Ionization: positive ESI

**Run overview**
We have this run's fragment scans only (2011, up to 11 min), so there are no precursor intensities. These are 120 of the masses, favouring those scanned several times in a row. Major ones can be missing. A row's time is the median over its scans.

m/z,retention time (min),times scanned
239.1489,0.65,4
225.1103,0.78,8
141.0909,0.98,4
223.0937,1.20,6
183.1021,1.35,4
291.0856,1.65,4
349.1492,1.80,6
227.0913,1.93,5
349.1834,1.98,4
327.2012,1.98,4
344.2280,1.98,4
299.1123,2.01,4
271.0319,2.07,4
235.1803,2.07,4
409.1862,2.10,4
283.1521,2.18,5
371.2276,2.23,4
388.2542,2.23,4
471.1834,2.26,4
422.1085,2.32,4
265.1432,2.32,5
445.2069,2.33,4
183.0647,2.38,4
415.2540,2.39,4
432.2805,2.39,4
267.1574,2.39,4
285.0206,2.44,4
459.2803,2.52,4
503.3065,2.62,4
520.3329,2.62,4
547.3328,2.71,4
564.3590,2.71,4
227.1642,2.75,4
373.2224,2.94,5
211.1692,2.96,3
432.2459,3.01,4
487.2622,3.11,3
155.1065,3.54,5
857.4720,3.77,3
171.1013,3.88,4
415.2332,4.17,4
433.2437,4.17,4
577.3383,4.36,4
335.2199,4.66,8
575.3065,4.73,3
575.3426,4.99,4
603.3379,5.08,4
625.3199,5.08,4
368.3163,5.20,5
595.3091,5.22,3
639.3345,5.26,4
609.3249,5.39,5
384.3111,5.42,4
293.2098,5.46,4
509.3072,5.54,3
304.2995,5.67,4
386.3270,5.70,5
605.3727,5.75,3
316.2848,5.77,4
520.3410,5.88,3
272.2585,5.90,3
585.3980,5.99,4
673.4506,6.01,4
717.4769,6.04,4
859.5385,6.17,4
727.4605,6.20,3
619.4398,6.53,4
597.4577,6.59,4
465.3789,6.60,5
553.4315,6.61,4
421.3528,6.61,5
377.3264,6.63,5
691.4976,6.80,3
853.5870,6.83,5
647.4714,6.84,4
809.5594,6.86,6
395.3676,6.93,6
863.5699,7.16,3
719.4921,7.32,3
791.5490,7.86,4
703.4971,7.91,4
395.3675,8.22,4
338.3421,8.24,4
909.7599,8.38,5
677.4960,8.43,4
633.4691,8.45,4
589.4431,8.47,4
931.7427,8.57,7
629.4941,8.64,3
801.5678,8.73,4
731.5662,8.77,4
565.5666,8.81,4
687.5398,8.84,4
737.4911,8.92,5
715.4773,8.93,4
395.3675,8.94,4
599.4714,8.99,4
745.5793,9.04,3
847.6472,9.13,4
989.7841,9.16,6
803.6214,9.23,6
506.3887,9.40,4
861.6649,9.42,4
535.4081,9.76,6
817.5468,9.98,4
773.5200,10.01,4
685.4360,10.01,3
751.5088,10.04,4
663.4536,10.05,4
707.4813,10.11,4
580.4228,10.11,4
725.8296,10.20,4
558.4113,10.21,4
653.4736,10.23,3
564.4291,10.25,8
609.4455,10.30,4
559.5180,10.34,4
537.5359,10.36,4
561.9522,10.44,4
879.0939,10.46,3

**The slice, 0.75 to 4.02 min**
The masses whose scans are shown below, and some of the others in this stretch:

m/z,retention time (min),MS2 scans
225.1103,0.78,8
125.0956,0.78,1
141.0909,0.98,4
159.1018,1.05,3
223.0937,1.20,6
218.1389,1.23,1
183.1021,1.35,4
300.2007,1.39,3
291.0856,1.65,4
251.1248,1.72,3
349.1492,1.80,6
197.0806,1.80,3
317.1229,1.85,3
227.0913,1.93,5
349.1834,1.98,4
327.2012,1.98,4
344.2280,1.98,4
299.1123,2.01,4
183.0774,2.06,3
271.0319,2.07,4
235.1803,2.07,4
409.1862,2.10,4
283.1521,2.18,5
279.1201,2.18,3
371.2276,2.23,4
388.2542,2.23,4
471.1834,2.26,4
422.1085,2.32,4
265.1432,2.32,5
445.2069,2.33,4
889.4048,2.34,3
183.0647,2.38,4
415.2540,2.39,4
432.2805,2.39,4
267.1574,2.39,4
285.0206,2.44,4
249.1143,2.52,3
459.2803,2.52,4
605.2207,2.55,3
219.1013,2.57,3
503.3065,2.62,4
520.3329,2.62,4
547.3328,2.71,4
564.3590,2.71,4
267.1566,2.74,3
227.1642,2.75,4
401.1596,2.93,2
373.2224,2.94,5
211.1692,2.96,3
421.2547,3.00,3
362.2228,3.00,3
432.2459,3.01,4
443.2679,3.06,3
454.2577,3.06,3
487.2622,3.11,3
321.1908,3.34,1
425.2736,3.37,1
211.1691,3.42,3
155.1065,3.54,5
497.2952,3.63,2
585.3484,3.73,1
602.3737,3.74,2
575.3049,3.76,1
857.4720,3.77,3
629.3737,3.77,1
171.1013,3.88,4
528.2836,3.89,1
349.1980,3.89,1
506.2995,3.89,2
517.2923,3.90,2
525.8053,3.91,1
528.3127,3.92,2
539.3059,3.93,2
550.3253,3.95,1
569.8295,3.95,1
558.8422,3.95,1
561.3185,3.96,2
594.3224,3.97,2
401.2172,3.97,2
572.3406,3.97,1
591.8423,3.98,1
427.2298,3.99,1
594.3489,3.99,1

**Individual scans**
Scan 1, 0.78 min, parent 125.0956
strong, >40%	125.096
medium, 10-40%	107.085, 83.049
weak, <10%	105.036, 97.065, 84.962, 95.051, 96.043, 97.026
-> Likely formula C8H12O ([M+H]+, ion C8H13O+).
Fragment ions: m/z 125.096 C8H13O+ precursor; m/z 107.085 C8H11+; m/z 97.065 C6H9O+; m/z 83.049 C5H7O+
Structure candidates for C8H12O [M+H]+, most likely first: 2-butylfuran, CCCCc1ccco1 (0.33); 2,3-Dimethyl-2-cyclohexen-1-one, CC1=C(C)C(=O)CCC1 (0.04); not listed (0.63)

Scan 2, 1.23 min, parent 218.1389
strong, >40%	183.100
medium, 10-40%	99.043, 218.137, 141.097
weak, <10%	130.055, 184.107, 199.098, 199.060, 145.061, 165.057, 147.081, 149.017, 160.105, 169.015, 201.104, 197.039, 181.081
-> The ion is C10H20NO4+.
Fragment ions: m/z 218.137 C10H20NO4+ precursor; m/z 183.100 C10H15O3+; m/z 147.081 C10H11O+

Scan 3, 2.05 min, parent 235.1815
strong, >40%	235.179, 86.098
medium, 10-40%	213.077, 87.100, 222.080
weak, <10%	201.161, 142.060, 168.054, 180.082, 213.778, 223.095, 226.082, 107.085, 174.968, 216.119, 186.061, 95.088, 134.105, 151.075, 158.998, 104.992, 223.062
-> Tentative composition C14H23N2O+. A better scan would help confirm this.

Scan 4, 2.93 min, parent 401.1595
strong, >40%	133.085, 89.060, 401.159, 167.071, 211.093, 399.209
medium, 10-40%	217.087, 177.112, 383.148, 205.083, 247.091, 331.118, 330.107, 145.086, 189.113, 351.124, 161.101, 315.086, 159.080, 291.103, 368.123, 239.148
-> The ion is C22H25O7+.
Fragment ions: m/z 401.159 C22H25O7+ precursor; m/z 383.148 C22H23O6+; m/z 368.123 C21H20O6+•; m/z 351.124 C21H19O5+; m/z 331.118 C18H19O6+; m/z 315.086 C17H15O6+; m/z 177.112 C8H17O4+; m/z 167.071 C9H11O3+; m/z 159.080 C11H11O+; m/z 145.086 C7H13O3+; m/z 133.085 C6H13O3+; m/z 89.060 C4H9O2+
Structure candidates for C22H26O8 [M+H-H2O]+, most likely first: syringaresinol, COc1cc(C2OCC3C(c4cc(OC)c(O)c(OC)c4)OCC23)cc(OC)c1O (0.13); not listed (0.87)

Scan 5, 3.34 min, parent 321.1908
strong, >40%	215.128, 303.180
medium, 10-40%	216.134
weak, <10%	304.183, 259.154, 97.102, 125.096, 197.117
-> Likely formula C15H28O7 ([M+H]+, ion C15H29O7+).
Fragment ions: m/z 303.180 C15H27O6+; m/z 259.154 C13H23O5+; m/z 215.128 C11H19O4+; m/z 97.102 C7H13+
Structure candidates for C15H28O7 [M+H]+, most likely first: O=C(O)CCCCCCCC(=O)OCCOCCOCCO (in silico) (0.20); O=C(CCCCCCCC(=O)OCCOCCO)OCCO (in silico) (0.03); not listed (0.77)

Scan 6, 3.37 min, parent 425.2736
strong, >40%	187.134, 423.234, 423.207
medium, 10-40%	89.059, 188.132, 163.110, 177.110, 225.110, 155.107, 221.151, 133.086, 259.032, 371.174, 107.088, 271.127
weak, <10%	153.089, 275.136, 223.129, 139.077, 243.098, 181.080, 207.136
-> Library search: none. Formula: undetermined. Low-mass fragments fit 155.107 C9H15O2+, 133.086 C6H13O3+, 89.059 C4H9O2+. Possible markers: 89.059 (polyethylene glycol unit).

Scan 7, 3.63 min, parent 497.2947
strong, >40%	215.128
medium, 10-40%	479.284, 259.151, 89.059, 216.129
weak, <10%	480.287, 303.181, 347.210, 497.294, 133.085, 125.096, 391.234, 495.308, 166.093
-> Likely formula C23H44O11 ([M+H]+, ion C23H45O11+).
Fragment ions: m/z 497.294 C23H45O11+ precursor; m/z 479.284 C23H43O10+; m/z 391.234 C19H35O8+; m/z 215.128 C11H19O4+; m/z 133.085 C6H13O3+; m/z 125.096 C8H13O+; m/z 89.059 C4H9O2+
Structure candidates for C23H44O11 [M+H]+, most likely first: O=C(O)CCCCCCCC(=O)OCCOCCOCCOCCOCCOCCOCCO (in silico) (0.17); not listed (0.83)

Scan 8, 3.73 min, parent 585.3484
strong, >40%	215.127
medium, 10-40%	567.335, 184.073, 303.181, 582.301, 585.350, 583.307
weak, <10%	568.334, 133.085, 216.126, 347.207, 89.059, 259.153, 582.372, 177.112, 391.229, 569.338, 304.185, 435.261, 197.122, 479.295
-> Likely formula C27H52O13 ([M+H]+, ion C27H53O13+).
Fragment ions: m/z 585.350 C27H53O13+ precursor; m/z 567.335 C27H51O12+; m/z 347.207 C17H31O7+; m/z 259.153 C13H23O5+; m/z 215.127 C11H19O4+; m/z 177.112 C8H17O4+; m/z 133.085 C6H13O3+; m/z 89.059 C4H9O2+
Structure candidates for C27H52O13 [M+H]+, most likely first: O=C(O)CCCCCCCC(=O)OCCOCCOCCOCCOCCOCCOCCOCCOCCO (in silico) (0.17); O=C(CCCCCCCC(=O)OCCOCCOCCOCCOCCO)OCCOCCOCCOCCO (in silico) (0.04); not listed (0.79)

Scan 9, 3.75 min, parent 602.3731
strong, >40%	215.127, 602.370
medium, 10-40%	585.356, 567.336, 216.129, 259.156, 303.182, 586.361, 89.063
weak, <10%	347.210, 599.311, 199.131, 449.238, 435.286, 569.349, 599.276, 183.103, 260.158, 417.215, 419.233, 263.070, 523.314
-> Appears at about the same time as scan 8, and together they fit one molecule, C27H52O13, as [M+H]+ there and [M+NH4]+ here. Tentatively C#CCOCCOCCOCCOCCOCCOCCOCCOCCOCCOCCOCCOCCO (C27H52O13, [M+NH4]+). A better scan would help confirm this.
Fragment ions: m/z 602.370 C27H56NO13+ precursor; m/z 567.336 C27H51O12+; m/z 303.182 C18H25NO3+•; m/z 263.070 C17H11O3+; m/z 259.156 C16H21NO2+•; m/z 215.127 C11H19O4+
Structure candidates for C27H52O13 [M+NH4]+, most likely first: C#CCOCCOCCOCCOCCOCCOCCOCCOCCOCCOCCOCCOCCO (0.65); not listed (0.35)

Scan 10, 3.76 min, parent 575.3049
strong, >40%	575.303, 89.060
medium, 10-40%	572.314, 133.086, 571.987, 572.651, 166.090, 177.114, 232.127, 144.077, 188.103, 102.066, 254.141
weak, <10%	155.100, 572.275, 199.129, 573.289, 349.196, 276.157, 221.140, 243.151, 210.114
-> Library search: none. Formula: undetermined. Low-mass fragments fit 133.086 C6H13O3+, 89.060 C4H9O2+. Possible markers: 133.086 (polyethylene glycol unit), 89.060 (polyethylene glycol unit).

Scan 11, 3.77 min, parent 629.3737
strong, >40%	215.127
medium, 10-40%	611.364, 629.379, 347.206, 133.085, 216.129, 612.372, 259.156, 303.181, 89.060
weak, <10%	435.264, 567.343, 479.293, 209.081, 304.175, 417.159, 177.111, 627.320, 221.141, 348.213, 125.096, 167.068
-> Likely formula C29H56O14 ([M+H]+, ion C29H57O14+).
Fragment ions: m/z 629.379 C29H57O14+ precursor; m/z 611.364 C29H55O13+; m/z 417.159 C15H29O13+; m/z 347.206 C17H31O7+; m/z 215.127 C11H19O4+; m/z 209.081 C11H13O4+; m/z 177.111 C8H17O4+; m/z 133.085 C6H13O3+; m/z 125.096 C8H13O+; m/z 89.060 C4H9O2+
Structure candidates for C29H56O14 [M+H]+, most likely first: O=C(O)CCCCCCCC(=O)OCCOCCOCCOCCOCCOCCOCCOCCOCCOCCO (in silico) (0.20); not listed (0.80)

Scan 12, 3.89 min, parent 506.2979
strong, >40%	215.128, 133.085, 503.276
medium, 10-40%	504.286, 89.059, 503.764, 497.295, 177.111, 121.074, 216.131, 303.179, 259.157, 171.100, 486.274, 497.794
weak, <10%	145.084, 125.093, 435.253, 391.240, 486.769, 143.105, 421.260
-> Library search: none. Formula: undetermined. Low-mass fragments fit 89.059 C4H9O2+. Possible markers: 89.059 (polyethylene glycol unit).

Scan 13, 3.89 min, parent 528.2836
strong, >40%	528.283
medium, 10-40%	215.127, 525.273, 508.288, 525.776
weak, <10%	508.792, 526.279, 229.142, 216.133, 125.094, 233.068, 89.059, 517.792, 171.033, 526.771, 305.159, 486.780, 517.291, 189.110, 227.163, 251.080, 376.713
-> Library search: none. Formula: undetermined. Low-mass fragments fit 89.059 C4H9O2+. Possible markers: 89.059 (polyethylene glycol unit).

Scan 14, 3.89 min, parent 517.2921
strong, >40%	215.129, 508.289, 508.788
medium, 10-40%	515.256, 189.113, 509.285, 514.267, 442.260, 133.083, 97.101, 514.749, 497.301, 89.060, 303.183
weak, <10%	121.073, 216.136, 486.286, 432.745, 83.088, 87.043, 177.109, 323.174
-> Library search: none. Formula: undetermined. Losses from the precursor: C2H5NO2 to 442.260. Low-mass fragments fit 97.101 C7H13+, 89.060 C4H9O2+, 87.043 C4H7O2+.

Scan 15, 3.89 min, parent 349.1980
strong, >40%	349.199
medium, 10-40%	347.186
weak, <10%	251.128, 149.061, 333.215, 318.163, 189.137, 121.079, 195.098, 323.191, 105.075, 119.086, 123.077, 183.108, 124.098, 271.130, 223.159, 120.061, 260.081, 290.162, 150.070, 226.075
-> Tentative composition C18H30NaO5+. A better scan would help confirm this.

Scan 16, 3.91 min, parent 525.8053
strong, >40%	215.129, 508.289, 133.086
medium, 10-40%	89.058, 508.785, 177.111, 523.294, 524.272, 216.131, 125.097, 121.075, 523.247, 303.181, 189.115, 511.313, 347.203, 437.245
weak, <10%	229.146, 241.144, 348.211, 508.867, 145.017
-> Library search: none. Formula: undetermined. Low-mass fragments fit 133.086 C6H13O3+, 125.097 C8H13O+. Possible markers: 133.086 (polyethylene glycol unit).

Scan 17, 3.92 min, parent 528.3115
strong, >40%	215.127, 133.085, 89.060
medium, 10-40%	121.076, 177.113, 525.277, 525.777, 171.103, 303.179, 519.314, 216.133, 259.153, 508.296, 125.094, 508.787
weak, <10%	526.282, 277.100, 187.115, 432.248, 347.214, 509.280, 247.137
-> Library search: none. Formula: undetermined. Low-mass fragments fit 121.076 C7H9N2+.

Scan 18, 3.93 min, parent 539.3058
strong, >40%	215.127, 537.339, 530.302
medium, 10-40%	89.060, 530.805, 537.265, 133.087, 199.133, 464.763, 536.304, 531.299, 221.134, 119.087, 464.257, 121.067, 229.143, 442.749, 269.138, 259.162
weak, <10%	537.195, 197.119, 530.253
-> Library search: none. Formula: undetermined. Low-mass fragments fit 89.060 C4H9O2+. Possible markers: 89.060 (polyethylene glycol unit).

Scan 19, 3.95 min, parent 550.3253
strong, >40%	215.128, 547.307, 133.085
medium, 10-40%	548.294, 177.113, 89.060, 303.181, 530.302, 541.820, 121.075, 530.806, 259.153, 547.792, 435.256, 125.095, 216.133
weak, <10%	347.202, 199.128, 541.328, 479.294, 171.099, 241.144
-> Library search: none. Formula: undetermined. Low-mass fragments fit 89.060 C4H9O2+. Possible markers: 89.060 (polyethylene glycol unit).

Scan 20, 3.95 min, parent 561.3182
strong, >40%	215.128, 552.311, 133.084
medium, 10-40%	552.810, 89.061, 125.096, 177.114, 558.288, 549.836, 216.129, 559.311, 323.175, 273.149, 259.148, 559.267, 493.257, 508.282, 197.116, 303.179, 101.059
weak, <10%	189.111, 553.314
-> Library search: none. Formula: undetermined. Losses from the precursor: C5H8 to 493.257. Low-mass fragments fit 125.096 C8H13O+.

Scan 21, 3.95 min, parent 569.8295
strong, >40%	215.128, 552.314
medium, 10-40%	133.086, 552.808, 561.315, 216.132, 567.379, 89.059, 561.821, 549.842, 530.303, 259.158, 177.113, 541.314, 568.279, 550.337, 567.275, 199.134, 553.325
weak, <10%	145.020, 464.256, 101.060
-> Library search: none. Formula: undetermined. Low-mass fragments fit 133.086 C6H13O3+, 101.060 C5H9O2+, 89.059 C4H9O2+. Possible markers: 133.086 (polyethylene glycol unit), 89.059 (polyethylene glycol unit).

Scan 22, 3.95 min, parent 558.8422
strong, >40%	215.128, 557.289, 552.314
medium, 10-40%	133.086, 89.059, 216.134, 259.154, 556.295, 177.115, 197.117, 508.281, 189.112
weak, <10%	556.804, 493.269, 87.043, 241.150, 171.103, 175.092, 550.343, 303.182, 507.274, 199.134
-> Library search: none. Formula: undetermined. Low-mass fragments fit 89.059 C4H9O2+, 87.043 C4H7O2+. Possible markers: 89.059 (polyethylene glycol unit).

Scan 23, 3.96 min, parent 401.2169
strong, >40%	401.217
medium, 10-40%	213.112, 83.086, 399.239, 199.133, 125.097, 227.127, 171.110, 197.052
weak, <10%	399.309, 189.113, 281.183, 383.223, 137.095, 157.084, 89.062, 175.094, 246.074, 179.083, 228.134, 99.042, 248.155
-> Tentative composition C20H33O8+. A better scan would help confirm this.

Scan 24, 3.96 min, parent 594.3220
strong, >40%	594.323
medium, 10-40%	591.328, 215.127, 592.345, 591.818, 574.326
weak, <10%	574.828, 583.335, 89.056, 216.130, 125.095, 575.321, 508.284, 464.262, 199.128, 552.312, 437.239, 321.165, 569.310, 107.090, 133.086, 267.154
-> Tentative composition C24H49N3NaO12+. This ion alone may not settle the call.

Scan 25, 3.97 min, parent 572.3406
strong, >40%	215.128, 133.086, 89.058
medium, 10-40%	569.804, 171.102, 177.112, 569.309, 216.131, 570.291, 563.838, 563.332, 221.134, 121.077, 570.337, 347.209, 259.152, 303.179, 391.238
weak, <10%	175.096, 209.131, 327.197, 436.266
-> Tentatively [N-]=[N+]=NCCOCCOCCOCCOCCOCCOCCOCCOCCOCCOCCOCCO (C24H49N3O12, [M+H]+). A better scan would help confirm this.
Fragment ions: m/z 436.266 C19H38N3O8+; m/z 303.179 C15H27O6+; m/z 215.128 C11H19O4+; m/z 209.131 C16H17+; m/z 177.112 C8H17O4+; m/z 175.096 C8H15O4+; m/z 171.102 C9H15O3+; m/z 133.086 C6H13O3+; m/z 121.077 C7H9N2+
Structure candidates for C24H49N3O12 [M+H]+, most likely first: [N-]=[N+]=NCCOCCOCCOCCOCCOCCOCCOCCOCCOCCOCCOCCO (0.68); not listed (0.32)

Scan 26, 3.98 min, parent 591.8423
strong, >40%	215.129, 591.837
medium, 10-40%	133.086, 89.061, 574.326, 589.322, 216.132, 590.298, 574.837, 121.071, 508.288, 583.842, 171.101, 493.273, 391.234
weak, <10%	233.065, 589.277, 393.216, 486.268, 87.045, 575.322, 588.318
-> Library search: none. Formula: undetermined. Low-mass fragments fit 133.086 C6H13O3+. Possible markers: 133.086 (polyethylene glycol unit).

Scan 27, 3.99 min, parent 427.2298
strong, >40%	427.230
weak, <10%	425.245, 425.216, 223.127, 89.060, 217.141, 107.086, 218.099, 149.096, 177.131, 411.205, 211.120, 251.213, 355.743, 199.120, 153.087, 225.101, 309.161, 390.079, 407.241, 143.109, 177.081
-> Tentative composition C20H36NaO8+. A better scan would help confirm this.

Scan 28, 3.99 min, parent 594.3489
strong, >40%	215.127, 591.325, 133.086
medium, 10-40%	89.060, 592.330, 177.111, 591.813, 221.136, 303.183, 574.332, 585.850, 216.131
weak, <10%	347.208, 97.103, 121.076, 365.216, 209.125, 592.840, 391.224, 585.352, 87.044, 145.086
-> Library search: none. Formula: undetermined. Low-mass fragments fit 145.086 C7H13O3+, 133.086 C6H13O3+, 121.076 C7H9N2+, 89.060 C4H9O2+, 87.044 C4H7O2+. Possible markers: 133.086 (polyethylene glycol unit), 89.060 (polyethylene glycol unit).

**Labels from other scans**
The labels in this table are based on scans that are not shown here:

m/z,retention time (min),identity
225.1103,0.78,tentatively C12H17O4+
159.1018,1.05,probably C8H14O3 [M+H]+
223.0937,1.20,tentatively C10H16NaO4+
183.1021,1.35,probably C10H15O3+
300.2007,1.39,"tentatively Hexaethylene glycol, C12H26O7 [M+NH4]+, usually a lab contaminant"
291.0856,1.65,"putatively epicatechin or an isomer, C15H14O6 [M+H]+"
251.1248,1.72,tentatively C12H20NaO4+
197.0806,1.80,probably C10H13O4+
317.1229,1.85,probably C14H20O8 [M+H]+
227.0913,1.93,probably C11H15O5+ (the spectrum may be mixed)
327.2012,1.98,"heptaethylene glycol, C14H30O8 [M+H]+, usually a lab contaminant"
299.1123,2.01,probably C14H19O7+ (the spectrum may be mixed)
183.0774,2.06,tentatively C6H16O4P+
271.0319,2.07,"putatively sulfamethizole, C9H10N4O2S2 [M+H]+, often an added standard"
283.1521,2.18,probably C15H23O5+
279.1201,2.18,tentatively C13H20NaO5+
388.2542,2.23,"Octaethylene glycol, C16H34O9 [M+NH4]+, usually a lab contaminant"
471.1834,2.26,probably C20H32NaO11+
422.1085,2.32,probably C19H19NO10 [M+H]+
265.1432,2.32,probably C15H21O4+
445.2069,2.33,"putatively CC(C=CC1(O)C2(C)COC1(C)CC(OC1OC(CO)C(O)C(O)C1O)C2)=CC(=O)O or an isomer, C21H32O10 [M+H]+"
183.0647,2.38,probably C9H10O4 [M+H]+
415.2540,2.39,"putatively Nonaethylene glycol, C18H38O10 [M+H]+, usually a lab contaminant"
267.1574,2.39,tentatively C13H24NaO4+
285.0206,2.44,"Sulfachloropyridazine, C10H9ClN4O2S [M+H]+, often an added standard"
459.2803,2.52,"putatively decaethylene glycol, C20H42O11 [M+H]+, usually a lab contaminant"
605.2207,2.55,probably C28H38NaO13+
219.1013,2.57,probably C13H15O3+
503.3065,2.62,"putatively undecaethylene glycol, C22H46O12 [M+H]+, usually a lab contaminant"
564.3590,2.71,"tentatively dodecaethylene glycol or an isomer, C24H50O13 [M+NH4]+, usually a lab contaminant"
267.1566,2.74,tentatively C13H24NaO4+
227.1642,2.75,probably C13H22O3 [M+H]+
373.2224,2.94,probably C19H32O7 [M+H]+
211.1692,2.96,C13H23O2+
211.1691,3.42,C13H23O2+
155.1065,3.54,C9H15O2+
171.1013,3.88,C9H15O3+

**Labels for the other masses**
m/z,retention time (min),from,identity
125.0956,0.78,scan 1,probably C8H12O [M+H]+
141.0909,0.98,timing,probably [M+H-H2O]+ of the molecule that gives 159.1018 (C8H14O3)
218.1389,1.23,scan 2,C10H20NO4+
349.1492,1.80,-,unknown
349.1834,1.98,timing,"probably [M+Na]+ of the molecule that gives 327.2012 (heptaethylene glycol), usually a lab contaminant"
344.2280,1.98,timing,"probably [M+NH4]+ of the molecule that gives 327.2012 (heptaethylene glycol), usually a lab contaminant"
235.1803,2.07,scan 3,tentatively C14H23N2O+
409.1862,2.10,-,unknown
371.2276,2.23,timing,"probably [M+H]+ of the molecule that gives 388.2542 (Octaethylene glycol), usually a lab contaminant"
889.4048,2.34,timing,probably [2M+H]+ of the molecule that gives 445.2069 (C21H32O10)
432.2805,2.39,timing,"probably [M+NH4]+ of the molecule that gives 415.2540 (putatively Nonaethylene glycol), usually a lab contaminant"
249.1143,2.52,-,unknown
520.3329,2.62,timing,"probably [M+NH4]+ of the molecule that gives 503.3065 (putatively undecaethylene glycol), usually a lab contaminant"
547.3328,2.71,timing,"probably [M+H]+ of the molecule that gives 564.3590 (tentatively dodecaethylene glycol or an isomer), usually a lab contaminant"
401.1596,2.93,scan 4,C22H25O7+
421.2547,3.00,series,"probably an ethoxylated polymer, one of a series with steps of C2H4O"
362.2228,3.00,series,"probably an ethoxylated polymer, one of a series with steps of C2H4O"
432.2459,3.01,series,"probably an ethoxylated polymer, one of a series with steps of C2H4O"
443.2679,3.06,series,"probably an ethoxylated polymer, one of a series with steps of C2H4O"
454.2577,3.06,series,"probably an ethoxylated polymer, one of a series with steps of C2H4O"
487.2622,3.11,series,"probably an ethoxylated polymer, one of a series with steps of C2H4O"
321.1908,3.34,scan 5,"probably C15H28O7 [M+H]+, in a PEG-type series, so probably a contaminant"
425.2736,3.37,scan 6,unknown
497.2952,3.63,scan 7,"probably C23H44O11 [M+H]+, in a PEG-type series, so probably a contaminant"
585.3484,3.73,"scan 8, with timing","probably [M+H]+ of the molecule that gives 602.3737 (tentatively C#CCOCCOCCOCCOCCOCCOCCOCCOCCOCCOCCOCCOCCO), usually a lab contaminant"
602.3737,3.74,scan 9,"tentatively C#CCOCCOCCOCCOCCOCCOCCOCCOCCOCCOCCOCCOCCO, C27H52O13 [M+NH4]+, usually a lab contaminant"
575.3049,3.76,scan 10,unknown
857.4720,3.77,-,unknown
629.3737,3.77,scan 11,"probably C29H56O14 [M+H]+, in a PEG-type series, so probably a contaminant"
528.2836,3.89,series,"probably an ethoxylated polymer, one of a series with steps of C2H4O"
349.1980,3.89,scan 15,tentatively C18H30NaO5+
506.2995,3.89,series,"probably an ethoxylated polymer, one of a series with steps of C2H4O"
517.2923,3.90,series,"probably an ethoxylated polymer, one of a series with steps of C2H4O"
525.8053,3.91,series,"probably an ethoxylated polymer, one of a series with steps of C2H4O"
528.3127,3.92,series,"probably an ethoxylated polymer, one of a series with steps of C2H4O"
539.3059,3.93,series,"probably an ethoxylated polymer, one of a series with steps of C2H4O"
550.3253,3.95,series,"probably an ethoxylated polymer, one of a series with steps of C2H4O"
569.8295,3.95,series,"probably an ethoxylated polymer, one of a series with steps of C2H4O"
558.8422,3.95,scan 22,unknown
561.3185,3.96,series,"probably an ethoxylated polymer, one of a series with steps of C2H4O"
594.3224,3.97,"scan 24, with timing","probably [M+Na]+ of the molecule that gives 572.3406 (C24H49N3O12), usually a lab contaminant"
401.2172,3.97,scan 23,tentatively C20H33O8+
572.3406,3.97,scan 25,"tentatively [N-]=[N+]=NCCOCCOCCOCCOCCOCCOCCOCCOCCOCCOCCOCCO, C24H49N3O12 [M+H]+, usually a lab contaminant"
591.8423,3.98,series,"probably an ethoxylated polymer, one of a series with steps of C2H4O"
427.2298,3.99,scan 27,tentatively C20H36NaO8+
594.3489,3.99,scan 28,unknown

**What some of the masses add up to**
- At 1.05 min, 2 masses probably come from one molecule, C8H14O3: 159.1018 [M+H]+ and 141.0909 [M+H-H2O]+.
- At 1.98 min, 3 masses probably come from one molecule, heptaethylene glycol (C14H30O8), usually a lab contaminant: 327.2012 [M+H]+, 349.1834 [M+Na]+ and 344.2280 [M+NH4]+.
- At 2.23 min, 2 masses probably come from one molecule, Octaethylene glycol (C16H34O9), usually a lab contaminant: 388.2542 [M+NH4]+ and 371.2276 [M+H]+.
- At 2.33 min, 2 masses probably come from one molecule, putatively CC(C=CC1(O)C2(C)COC1(C)CC(OC1OC(CO)C(O)C(O)C1O)C2)=CC(=O)O or an isomer (C21H32O10): 445.2069 [M+H]+ and 889.4048 [2M+H]+.
- At 2.39 min, 2 masses probably come from one molecule, putatively Nonaethylene glycol (C18H38O10), usually a lab contaminant: 415.2540 [M+H]+ and 432.2805 [M+NH4]+.
- At 2.62 min, 2 masses probably come from one molecule, putatively undecaethylene glycol (C22H46O12), usually a lab contaminant: 503.3065 [M+H]+ and 520.3329 [M+NH4]+.
- At 2.71 min, 2 masses probably come from one molecule, tentatively dodecaethylene glycol or an isomer (C24H50O13), usually a lab contaminant: 564.3590 [M+NH4]+ and 547.3328 [M+H]+.
- At 3.74 min, 2 masses probably come from one molecule, tentatively C#CCOCCOCCOCCOCCOCCOCCOCCOCCOCCOCCOCCOCCO (C27H52O13), usually a lab contaminant: 602.3737 [M+NH4]+ and 585.3484 [M+H]+.
- At 3.97 min, 2 masses probably come from one molecule, tentatively [N-]=[N+]=NCCOCCOCCOCCOCCOCCOCCOCCOCCOCCOCCOCCO (C24H49N3O12), usually a lab contaminant: 572.3406 [M+H]+ and 594.3224 [M+Na]+.